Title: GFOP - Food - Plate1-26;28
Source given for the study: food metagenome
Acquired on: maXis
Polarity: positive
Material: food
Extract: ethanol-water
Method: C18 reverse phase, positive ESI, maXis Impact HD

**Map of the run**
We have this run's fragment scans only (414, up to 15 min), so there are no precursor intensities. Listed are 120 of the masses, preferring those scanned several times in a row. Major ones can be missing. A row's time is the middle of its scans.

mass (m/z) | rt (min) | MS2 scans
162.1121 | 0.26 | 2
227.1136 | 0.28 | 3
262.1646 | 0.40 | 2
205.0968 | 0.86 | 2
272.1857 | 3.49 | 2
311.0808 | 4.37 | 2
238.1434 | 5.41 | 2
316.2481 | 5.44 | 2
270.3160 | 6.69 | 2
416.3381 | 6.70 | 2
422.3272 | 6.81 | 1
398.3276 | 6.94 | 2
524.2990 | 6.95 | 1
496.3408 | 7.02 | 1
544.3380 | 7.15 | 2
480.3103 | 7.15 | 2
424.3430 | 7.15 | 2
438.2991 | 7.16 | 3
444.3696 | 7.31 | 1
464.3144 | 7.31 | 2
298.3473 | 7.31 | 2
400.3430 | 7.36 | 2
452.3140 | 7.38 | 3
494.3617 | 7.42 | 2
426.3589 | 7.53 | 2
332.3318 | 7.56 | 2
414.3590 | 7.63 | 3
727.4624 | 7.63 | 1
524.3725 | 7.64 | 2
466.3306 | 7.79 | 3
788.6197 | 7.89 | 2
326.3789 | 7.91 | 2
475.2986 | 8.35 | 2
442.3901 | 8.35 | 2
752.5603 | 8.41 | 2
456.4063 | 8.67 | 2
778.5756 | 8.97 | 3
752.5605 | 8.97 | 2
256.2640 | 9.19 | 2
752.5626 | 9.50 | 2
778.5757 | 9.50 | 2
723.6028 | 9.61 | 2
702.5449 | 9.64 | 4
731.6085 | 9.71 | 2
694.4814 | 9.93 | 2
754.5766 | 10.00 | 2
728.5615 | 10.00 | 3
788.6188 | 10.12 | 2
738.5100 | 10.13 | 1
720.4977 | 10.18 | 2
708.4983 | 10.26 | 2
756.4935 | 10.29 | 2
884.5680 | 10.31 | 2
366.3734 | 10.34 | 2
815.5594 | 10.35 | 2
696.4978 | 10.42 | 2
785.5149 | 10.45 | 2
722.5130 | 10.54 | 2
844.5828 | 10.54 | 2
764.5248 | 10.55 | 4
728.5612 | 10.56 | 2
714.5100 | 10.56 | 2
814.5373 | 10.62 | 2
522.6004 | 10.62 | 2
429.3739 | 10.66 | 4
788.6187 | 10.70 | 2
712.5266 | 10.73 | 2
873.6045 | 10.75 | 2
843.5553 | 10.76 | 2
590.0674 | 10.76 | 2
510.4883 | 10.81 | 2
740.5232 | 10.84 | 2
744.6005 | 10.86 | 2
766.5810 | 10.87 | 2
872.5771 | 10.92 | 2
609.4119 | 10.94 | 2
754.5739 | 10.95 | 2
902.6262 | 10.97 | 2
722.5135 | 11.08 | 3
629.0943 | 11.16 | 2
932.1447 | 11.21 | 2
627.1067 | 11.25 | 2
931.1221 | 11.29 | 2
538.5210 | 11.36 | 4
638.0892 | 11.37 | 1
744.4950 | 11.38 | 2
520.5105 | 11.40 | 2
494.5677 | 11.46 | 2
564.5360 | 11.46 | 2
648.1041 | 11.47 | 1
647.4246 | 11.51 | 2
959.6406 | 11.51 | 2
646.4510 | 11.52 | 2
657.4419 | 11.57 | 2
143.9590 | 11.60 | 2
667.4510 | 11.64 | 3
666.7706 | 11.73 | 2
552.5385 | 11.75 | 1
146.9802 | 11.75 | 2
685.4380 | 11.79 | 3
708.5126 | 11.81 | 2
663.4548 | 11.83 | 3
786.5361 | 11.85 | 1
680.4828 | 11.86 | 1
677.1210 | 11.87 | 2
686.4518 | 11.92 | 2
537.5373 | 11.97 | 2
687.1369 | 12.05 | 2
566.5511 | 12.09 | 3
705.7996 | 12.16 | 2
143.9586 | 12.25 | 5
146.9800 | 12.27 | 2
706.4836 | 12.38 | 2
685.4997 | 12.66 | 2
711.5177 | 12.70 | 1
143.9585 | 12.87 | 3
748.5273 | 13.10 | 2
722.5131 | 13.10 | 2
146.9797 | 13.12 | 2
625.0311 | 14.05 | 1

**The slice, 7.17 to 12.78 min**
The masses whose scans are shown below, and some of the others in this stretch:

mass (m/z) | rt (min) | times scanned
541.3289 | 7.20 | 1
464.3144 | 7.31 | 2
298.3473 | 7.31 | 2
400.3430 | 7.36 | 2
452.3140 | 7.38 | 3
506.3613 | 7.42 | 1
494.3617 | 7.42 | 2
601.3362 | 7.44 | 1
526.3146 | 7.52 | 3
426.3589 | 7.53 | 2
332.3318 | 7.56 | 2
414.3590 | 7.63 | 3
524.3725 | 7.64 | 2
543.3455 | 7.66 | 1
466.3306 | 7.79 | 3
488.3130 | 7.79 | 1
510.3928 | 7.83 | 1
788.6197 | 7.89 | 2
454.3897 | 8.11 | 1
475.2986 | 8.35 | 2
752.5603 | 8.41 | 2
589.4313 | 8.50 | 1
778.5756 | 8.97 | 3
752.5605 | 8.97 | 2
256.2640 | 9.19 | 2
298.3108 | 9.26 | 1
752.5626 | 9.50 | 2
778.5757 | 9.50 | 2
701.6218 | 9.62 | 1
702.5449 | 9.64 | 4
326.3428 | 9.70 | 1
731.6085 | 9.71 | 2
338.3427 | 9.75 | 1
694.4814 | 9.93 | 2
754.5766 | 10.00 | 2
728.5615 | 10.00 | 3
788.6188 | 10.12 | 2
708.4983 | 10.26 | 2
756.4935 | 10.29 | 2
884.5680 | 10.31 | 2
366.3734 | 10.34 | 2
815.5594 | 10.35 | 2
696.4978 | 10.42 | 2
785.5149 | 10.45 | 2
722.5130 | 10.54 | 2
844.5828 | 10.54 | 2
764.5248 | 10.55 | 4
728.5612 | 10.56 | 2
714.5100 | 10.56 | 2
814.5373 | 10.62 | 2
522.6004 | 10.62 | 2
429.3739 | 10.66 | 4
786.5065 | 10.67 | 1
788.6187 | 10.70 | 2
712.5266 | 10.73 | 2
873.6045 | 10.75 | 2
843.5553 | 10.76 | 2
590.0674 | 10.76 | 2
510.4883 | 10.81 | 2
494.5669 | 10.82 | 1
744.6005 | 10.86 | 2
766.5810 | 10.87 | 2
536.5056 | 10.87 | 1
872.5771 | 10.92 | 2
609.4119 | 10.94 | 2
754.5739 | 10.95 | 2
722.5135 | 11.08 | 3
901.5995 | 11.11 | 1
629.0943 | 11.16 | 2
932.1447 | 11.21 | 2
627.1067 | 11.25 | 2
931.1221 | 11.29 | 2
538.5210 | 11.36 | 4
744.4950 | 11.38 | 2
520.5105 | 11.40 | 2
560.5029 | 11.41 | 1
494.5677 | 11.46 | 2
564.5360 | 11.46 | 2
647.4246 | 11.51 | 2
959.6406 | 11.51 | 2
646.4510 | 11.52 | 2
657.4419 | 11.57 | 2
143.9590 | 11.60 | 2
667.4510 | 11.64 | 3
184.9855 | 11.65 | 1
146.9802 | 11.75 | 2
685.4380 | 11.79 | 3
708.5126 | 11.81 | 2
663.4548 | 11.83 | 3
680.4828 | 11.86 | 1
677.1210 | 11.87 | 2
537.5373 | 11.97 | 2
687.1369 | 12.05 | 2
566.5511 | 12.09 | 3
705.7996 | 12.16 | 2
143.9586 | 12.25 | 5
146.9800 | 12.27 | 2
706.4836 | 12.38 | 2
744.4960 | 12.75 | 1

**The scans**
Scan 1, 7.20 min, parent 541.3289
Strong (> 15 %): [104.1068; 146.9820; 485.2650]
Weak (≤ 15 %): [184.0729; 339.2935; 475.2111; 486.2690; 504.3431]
Mass differences fit C4H8 to 485.2650. Small ions: 104.1068 C5H14NO+. Possible markers: 104.1068 (choline). Formula: undetermined. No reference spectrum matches.

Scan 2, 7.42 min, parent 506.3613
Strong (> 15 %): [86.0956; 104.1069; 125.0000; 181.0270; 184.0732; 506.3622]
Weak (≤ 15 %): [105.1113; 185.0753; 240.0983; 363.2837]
Tentatively the lipid LPC O-18:2 (C26H52NO6P, [M+H]+). (p = 0.51).
Fragment ions: 506.3622: precursor; 240.0983: C8H19NO5P+; 125.0000: C2H6O4P+; 104.1069: C5H14NO+; 86.0956: C5H12N+

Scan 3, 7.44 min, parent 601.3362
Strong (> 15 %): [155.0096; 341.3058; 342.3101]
Likely the lipid LPI 18:0 (C27H53O12P, [M+H]+). (p = 0.78).
Fragment ions: 341.3058: C21H41O3+; 155.0096: C3H8O5P+

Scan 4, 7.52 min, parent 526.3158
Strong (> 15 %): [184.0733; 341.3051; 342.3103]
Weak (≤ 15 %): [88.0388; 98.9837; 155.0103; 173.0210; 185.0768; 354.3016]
Tentatively the lipid LPS 18:0 (C24H48NO9P, [M+H]+). (p = 0.58).
Fragment ions: 354.3016: C21H40NO3+; 341.3051: C21H41O3+; 173.0210: C3H10O6P+; 155.0103: C3H8O5P+; 98.9837: H4O4P+; 88.0388: C3H6NO2+

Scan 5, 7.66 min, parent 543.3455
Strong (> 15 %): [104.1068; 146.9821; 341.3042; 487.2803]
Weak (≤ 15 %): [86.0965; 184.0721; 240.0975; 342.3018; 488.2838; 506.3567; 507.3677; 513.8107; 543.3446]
Mass differences fit C4H8 to 487.2803. Small ions: 104.1068 C5H14NO+, 86.0965 C5H12N+. Possible markers: 104.1068 (choline). Formula: undetermined. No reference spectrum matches.

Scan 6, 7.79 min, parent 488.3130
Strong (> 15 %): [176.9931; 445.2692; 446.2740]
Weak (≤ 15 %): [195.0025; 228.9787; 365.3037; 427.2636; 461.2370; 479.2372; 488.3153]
Likely the lipid LPE O-18:1 (C23H48NO6P, [M+Na]+). (p = 0.71).
Fragment ions: 488.3153: precursor; 445.2692: C21H43NaO6P+ loss of C2H5N; 365.3037: C21H42NaO3+; 195.0025: C3H9NaO6P+; 176.9931: C3H7NaO5P+

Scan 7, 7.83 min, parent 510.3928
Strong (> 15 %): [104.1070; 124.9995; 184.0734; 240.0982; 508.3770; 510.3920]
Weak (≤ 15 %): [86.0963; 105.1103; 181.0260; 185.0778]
Ion C26H57NO6P+, likely [M+H]+ of C26H56NO6P; structure open. (p = 0.98). Likely class: Glycerophospholipids.
Fragment ions: 510.3920: precursor; 240.0982: C8H19NO5P+; 181.0260: C5H10O5P+; 124.9995: C2H6O4P+; 104.1070: C5H14NO+; 86.0963: C5H12N+

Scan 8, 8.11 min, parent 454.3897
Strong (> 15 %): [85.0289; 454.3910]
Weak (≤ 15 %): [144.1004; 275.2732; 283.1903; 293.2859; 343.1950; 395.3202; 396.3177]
Small ions: 85.0289 C4H5O2+. Candidate ion formulas, none certain: C27H52NO4+ 0.32. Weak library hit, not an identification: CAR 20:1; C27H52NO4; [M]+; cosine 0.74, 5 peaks.

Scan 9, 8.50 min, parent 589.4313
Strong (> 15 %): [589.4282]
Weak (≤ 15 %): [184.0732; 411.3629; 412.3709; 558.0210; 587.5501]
The ion is C30H62NaO9+. Another ion of the same compound would help confirm this.

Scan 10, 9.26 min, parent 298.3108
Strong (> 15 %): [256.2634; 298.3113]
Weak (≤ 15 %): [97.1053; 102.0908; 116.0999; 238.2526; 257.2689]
Ion C19H40NO+, likely [M+H]+ of C19H39NO; structure open. (p = 0.87).
Fragment ions: 298.3113: precursor; 256.2634: C16H34NO+ loss of C3H6; 238.2526: C16H32N+ loss of C3H8O; 102.0908: C5H12NO+

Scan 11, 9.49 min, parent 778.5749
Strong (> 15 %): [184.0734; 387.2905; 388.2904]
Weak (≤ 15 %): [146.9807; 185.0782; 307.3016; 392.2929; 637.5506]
Tentative composition C45H81NO7P+. (p = 0.82). Likely class: Glycerophospholipids.
Fragment ions: 387.2905: C25H39O3+

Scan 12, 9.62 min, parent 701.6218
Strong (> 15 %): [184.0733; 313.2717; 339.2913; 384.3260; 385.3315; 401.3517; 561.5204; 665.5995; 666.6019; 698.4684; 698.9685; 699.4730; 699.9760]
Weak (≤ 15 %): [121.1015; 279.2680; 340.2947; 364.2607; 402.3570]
Mass differences fit 2 H2O to 665.5995. Small ions: 121.1015 C9H13+. Formula: undetermined. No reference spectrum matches.

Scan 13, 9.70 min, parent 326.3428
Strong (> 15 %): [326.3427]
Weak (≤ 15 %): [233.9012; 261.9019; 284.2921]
The ion is C21H44NO+. This scan alone may not settle the call.

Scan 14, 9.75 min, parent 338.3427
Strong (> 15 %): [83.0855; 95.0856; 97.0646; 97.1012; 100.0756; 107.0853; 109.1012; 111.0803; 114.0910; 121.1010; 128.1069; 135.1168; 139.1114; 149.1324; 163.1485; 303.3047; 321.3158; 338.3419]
Ion C22H44NO+, likely [M+H]+ of C22H43NO; structure open. (p = 0.97). Likely class: Fatty Acyls.
Fragment ions: 338.3419: precursor; 321.3158: C22H41O+ loss of NH3; 303.3047: C22H39+ loss of H2O + NH3; 163.1485: C12H19+; 149.1324: C11H17+; 139.1114: C9H15O+; 135.1168: C10H15+; 128.1069: C7H14NO+; 121.1010: C9H13+; 114.0910: C6H12NO+; 111.0803: C7H11O+; 109.1012: C8H13+; 107.0853: C8H11+; 100.0756: C5H10NO+; 97.1012: C7H13+; 97.0646: C6H9O+; 95.0856: C7H11+; 83.0855: C6H11+

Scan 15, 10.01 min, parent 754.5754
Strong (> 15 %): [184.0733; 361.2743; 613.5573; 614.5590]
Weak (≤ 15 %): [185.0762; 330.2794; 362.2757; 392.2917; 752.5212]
The ion is C43H81NO7P+. (p = 0.92). Likely class: Glycerophospholipids.
Fragment ions: 614.5590: C37H77NO3P+; 613.5573: C41H73O3+; 361.2743: C23H37O3+; 330.2794: C22H36NO+

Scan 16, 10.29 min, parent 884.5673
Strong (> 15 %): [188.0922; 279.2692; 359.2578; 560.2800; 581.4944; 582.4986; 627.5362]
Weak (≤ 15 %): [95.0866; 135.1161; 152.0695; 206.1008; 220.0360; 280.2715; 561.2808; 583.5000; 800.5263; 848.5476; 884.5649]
Ion C47H83NO12P+, likely [M+H]+ of C47H82NO12P; structure open. (p = 0.78).
Chance of each structure for C47H82NO12P [M+H]+: 0.17 CCC=CCC=CCC=CCC=CCC=CCCCC(=O)OC(COC=CCCCCCCCCCCCCCC)COP(=O)(O)OCCNCC1(O)OCC(O)C(O)C1O (in silico); 0.83 other
Fragment ions: 884.5649: precursor; 627.5362: C41H71O4+; 581.4944: C39H65O3+; 560.2800: C23H47NO12P+; 359.2578: C23H35O3+; 279.2692: C19H35O+; 220.0360: C7H11NO5P+; 206.1008: C8H16NO5+; 188.0922: C8H14NO4+; 152.0695: C8H10NO2+; 135.1161: C10H15+

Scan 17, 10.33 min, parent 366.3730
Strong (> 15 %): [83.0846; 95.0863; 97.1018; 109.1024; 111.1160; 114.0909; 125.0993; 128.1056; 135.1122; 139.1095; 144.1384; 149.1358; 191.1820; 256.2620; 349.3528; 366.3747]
Ion C24H48NO+, likely [M+H]+ of C24H47NO; structure open. (p = 0.77).
Fragment ions: 366.3747: precursor; 256.2620: C16H34NO+; 144.1384: C8H18NO+; 114.0909: C6H12NO+; 111.1160: C8H15+; 97.1018: C7H13+; 95.0863: C7H11+; 83.0846: C6H11+

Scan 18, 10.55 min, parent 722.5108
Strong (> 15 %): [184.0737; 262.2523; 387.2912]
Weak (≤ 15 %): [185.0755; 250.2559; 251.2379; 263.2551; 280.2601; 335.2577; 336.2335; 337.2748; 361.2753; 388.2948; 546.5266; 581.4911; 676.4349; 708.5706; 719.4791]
Tentative composition C41H73NO7P+. (p = 0.67). Likely class: Glycerophospholipids.
Fragment ions: 581.4911: C39H65O3+; 546.5266: C36H68NO2+; 361.2753: C23H37O3+; 337.2748: C21H37O3+; 336.2335: C23H30NO+; 335.2577: C21H35O3+; 262.2523: C18H32N+; 251.2379: C17H31O+

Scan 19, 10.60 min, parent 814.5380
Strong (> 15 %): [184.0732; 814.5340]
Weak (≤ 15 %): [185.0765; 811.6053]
Tentative composition C47H77NO8P+. (p = 0.86) Likely class: Glycerophospholipids. This scan alone may not settle the call.

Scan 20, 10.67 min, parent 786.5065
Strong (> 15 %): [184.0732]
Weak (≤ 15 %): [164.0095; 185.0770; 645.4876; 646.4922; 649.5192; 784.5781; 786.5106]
Tentative composition C43H74NNaO8P+. (p = 0.52)

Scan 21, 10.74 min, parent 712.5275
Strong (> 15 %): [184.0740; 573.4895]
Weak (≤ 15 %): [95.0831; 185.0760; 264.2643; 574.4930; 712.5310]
ether phosphatidylcholine; PC O-32:4; C40H74NO7P; [M+H]+. Only the total of carbons and double bonds is known.
Fragment ions: 712.5310: precursor; 573.4895: C37H65O4+

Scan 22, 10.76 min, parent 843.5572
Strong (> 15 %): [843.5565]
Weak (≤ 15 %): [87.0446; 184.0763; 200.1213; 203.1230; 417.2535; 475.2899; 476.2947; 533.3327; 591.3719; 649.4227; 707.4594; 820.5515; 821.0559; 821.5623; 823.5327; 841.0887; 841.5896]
Small ions: 87.0446 C4H7O2+. Formula: undetermined. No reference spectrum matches.

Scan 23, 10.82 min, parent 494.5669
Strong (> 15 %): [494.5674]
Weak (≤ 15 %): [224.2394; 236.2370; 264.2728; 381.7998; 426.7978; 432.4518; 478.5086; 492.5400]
Tentative composition C34H72N+.

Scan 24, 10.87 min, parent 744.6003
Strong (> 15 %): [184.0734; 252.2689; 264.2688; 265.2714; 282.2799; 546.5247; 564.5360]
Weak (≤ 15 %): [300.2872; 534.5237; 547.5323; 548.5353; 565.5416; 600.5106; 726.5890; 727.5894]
Mass differences fit H2O to 726.5890, C6H12O6 to 564.5360. Candidate ion formulas, none certain: C41H83N3O6P+ 0.15. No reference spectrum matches.

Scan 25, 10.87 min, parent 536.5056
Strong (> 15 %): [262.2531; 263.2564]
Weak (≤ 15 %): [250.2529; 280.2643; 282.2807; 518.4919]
Tentatively the lipid Cer 34:2;O2 (C34H65NO3, [M+H]+). (p = 0.54).
Fragment ions: 518.4919: C34H64NO2+ loss of H2O; 282.2807: C18H36NO+; 280.2643: C18H34NO+; 262.2531: C18H32N+; 250.2529: C17H32N+

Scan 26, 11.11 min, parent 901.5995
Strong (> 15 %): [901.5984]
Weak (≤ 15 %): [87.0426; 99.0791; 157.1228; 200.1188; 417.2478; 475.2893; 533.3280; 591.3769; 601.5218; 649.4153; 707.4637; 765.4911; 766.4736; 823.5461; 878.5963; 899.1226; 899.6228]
Mass differences fit C6H6 to 823.5461. Small ions: 157.1228 C9H17O2+. Formula: undetermined. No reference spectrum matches.

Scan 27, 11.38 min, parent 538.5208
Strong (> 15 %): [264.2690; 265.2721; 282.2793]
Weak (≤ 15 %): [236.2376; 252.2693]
Level 3: Cer 18:1;O2/16:0 | C34H67NO3 | [M+H]+.
Fragment ions: 282.2793: C18H36NO+; 264.2690: C18H34N+; 252.2693: C17H34N+; 236.2376: C16H30N+

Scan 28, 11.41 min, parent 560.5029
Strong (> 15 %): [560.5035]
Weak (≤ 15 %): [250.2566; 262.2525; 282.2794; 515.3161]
Elutes with scan 27, and the two masses fit one molecule, C34H67NO3, as [M+H]+ there and [M+Na]+ here. Likely the lipid Cer 34:1;O2 (C34H67NO3, [M+Na]+). Another ion of the same compound would help confirm this. (p = 0.73).
Fragment ions: 560.5035: precursor; 282.2794: C18H36NO+; 262.2525: C18H32N+

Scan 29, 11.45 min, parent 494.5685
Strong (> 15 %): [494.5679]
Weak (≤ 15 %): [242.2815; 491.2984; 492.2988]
Tentative composition C34H72N+. This scan alone may not settle the call.

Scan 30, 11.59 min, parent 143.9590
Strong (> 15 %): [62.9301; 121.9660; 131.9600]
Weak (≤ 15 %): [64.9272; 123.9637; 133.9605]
Likely inorganic or metal-containing ion. (p = 0.80)

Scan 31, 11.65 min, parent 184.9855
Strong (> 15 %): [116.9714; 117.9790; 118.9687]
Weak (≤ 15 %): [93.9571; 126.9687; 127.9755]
Likely inorganic or metal-containing ion. (p = 0.80)

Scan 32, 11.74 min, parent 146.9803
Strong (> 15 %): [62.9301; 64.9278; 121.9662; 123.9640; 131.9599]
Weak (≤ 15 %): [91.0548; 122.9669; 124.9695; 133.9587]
Likely inorganic or metal-containing ion. (p = 0.80)

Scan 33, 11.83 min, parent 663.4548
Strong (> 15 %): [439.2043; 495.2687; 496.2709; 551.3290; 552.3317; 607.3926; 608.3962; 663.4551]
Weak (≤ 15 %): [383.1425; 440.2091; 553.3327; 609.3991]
Tris(2,4-di-tert-butylphenyl)phosphate, C42H63O4P, [M+H]+, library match (level 2). SMILES CC(C)(C)c1ccc(OP(=O)(Oc2ccc(C(C)(C)C)cc2C(C)(C)C)Oc2ccc(C(C)(C)C)cc2C(C)(C)C)c(C(C)(C)C)c1. Class: Organic phosphoric acids and derivatives.
Fragment ions: 663.4551: precursor; 607.3926: C38H56O4P+ loss of C4H8; 551.3290: C34H48O4P+; 495.2687: C30H40O4P+; 439.2043: C26H32O4P+; 383.1425: C22H24O4P+

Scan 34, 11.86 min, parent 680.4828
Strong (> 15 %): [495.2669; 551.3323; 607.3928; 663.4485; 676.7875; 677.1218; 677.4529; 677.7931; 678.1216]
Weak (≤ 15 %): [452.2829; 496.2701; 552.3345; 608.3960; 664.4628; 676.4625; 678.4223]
Elutes with scan 33, and together they fit one molecule, C42H63O4P, as [M+H]+ there and [M+NH4]+ here. That would make the ion C42H67NO4P+.

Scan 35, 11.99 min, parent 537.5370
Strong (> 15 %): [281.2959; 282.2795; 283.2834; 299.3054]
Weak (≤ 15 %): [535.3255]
Tentatively N-[2-(hexadecanoylamino)ethyl]hexadecanamide, CCCCCCCCCCCCCCCC(=O)NCCNC(=O)CCCCCCCCCCCCCCC or a related isomer (C34H68N2O2, [M+H]+). (p = 0.68). Likely class: Fatty Acyls.
Fragment ions: 299.3054: C18H39N2O+; 282.2795: C18H36NO+; 281.2959: C18H37N2+

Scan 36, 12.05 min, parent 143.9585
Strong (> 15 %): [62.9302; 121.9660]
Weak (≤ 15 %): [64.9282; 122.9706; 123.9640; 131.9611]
Likely inorganic or metal-containing ion. (p = 0.80)

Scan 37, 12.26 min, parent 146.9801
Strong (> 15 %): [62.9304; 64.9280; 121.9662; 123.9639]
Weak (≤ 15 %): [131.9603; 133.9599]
Likely inorganic or metal-containing ion. (p = 0.80)

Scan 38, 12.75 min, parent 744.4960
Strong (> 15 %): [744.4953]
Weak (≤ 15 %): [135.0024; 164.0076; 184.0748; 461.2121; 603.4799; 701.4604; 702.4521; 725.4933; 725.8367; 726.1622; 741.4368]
Tentative composition C43H71NO7P+.

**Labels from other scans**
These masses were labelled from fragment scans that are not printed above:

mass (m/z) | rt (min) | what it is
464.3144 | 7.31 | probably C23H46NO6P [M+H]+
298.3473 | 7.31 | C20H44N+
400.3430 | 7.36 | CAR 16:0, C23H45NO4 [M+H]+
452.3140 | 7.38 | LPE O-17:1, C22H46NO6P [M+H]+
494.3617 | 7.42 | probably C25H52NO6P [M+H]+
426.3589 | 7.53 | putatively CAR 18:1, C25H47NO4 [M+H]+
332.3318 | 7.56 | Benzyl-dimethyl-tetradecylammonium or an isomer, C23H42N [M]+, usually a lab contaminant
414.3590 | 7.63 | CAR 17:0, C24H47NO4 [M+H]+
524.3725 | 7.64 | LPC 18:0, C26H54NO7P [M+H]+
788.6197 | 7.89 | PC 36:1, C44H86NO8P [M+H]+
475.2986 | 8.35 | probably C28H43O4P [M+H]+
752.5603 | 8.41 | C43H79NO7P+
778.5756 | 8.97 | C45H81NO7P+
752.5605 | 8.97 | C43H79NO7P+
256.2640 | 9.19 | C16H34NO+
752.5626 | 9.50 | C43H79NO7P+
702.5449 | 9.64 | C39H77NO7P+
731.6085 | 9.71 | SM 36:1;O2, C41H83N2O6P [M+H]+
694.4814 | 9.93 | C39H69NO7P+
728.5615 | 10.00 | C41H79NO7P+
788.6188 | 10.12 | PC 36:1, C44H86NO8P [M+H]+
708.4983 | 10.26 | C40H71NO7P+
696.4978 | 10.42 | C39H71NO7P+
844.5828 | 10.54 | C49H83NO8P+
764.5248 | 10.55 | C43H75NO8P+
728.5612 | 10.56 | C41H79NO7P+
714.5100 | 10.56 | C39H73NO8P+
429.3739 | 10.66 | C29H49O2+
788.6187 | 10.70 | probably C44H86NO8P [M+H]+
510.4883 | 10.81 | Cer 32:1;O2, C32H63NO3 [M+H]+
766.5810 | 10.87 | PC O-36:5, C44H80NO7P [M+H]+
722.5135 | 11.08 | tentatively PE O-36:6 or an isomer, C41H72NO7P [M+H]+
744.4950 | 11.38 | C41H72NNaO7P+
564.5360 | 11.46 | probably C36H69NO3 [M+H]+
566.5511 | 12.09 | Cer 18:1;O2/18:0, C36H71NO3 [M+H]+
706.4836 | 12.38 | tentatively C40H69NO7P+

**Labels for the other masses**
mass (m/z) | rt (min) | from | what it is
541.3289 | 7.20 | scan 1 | unlabelled
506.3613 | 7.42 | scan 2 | tentatively LPC O-18:2, C26H52NO6P [M+H]+
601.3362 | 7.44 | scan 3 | likely LPI 18:0, C27H53O12P [M+H]+
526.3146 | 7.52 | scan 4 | tentatively LPS 18:0, C24H48NO9P [M+H]+
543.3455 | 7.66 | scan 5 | unlabelled
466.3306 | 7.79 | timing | probably [M+H]+ of the molecule that gives 488.3130 (likely LPE O-18:1)
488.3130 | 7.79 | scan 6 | likely LPE O-18:1, C23H48NO6P [M+Na]+
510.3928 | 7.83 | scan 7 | probably C26H56NO6P [M+H]+
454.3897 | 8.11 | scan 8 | unlabelled
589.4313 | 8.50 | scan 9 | probably C30H62NaO9+
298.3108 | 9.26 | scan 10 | probably C19H39NO [M+H]+
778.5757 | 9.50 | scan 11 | tentatively C45H81NO7P+
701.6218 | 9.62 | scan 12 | unlabelled
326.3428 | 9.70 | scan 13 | probably C21H44NO+
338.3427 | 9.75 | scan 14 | probably C22H43NO [M+H]+
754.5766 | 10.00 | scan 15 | C43H81NO7P+
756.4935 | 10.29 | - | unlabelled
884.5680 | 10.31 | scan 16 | probably C47H82NO12P [M+H]+
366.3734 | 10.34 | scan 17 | probably C24H47NO [M+H]+
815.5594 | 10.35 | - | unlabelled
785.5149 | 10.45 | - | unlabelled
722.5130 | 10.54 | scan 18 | tentatively C41H73NO7P+
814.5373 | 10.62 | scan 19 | tentatively C47H77NO8P+
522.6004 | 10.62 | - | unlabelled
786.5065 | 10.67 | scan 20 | tentatively C43H74NNaO8P+
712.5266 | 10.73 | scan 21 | PC O-32:4, C40H74NO7P [M+H]+
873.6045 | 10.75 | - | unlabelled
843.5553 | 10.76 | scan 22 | unlabelled
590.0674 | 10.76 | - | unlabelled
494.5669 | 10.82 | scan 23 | tentatively C34H72N+
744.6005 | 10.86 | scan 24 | unlabelled
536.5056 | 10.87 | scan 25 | tentatively Cer 34:2;O2, C34H65NO3 [M+H]+
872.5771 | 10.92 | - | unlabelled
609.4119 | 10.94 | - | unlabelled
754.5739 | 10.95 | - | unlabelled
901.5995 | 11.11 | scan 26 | unlabelled
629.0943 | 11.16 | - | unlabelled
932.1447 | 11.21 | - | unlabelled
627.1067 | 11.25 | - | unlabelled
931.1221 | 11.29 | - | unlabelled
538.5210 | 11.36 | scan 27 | Cer 18:1;O2/16:0, C34H67NO3 [M+H]+
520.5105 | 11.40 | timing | probably [M+H-H2O]+ of the molecule that gives 538.5210 (Cer 18:1;O2/16:0)
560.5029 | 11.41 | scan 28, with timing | probably [M+Na]+ of the molecule that gives 538.5210 (Cer 18:1;O2/16:0)
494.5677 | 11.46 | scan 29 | tentatively C34H72N+
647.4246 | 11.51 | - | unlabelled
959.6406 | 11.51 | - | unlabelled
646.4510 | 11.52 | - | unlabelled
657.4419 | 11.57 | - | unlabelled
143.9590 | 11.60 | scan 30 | probably an inorganic or metal-containing ion
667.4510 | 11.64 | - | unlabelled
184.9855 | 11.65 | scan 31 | probably an inorganic or metal-containing ion
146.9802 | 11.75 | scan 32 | probably an inorganic or metal-containing ion
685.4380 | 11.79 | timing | probably [M+Na]+ of the molecule that gives 663.4548 (putatively Tris(2,4-di-tert-butylphenyl)phosphate), usually a lab contaminant
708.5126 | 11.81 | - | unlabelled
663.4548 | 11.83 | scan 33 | putatively Tris(2,4-di-tert-butylphenyl)phosphate, C42H63O4P [M+H]+, usually a lab contaminant
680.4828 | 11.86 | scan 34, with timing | probably [M+NH4]+ of the molecule that gives 663.4548 (putatively Tris(2,4-di-tert-butylphenyl)phosphate), usually a lab contaminant
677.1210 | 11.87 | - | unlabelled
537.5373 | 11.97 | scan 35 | tentatively N-[2-(hexadecanoylamino)ethyl]hexadecanamide or an isomer, C34H68N2O2 [M+H]+, usually a lab contaminant
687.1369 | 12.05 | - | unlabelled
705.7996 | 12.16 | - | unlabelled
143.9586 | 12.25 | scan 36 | probably an inorganic or metal-containing ion
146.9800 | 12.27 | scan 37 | probably an inorganic or metal-containing ion
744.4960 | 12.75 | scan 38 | tentatively C43H71NO7P+

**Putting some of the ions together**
- At 7.79 min, 2 masses probably come from one molecule, likely LPE O-18:1 (C23H48NO6P): 488.3130 [M+Na]+ and 466.3306 [M+H]+.
- At 11.36 min, 3 masses probably come from one molecule, Cer 18:1;O2/16:0 (C34H67NO3): 538.5210 [M+H]+, 560.5029 [M+Na]+ and 520.5105 [M+H-H2O]+.
- At 11.83 min, 3 masses probably come from one molecule, putatively Tris(2,4-di-tert-butylphenyl)phosphate (C42H63O4P), usually a lab contaminant: 663.4548 [M+H]+, 685.4380 [M+Na]+ and 680.4828 [M+NH4]+.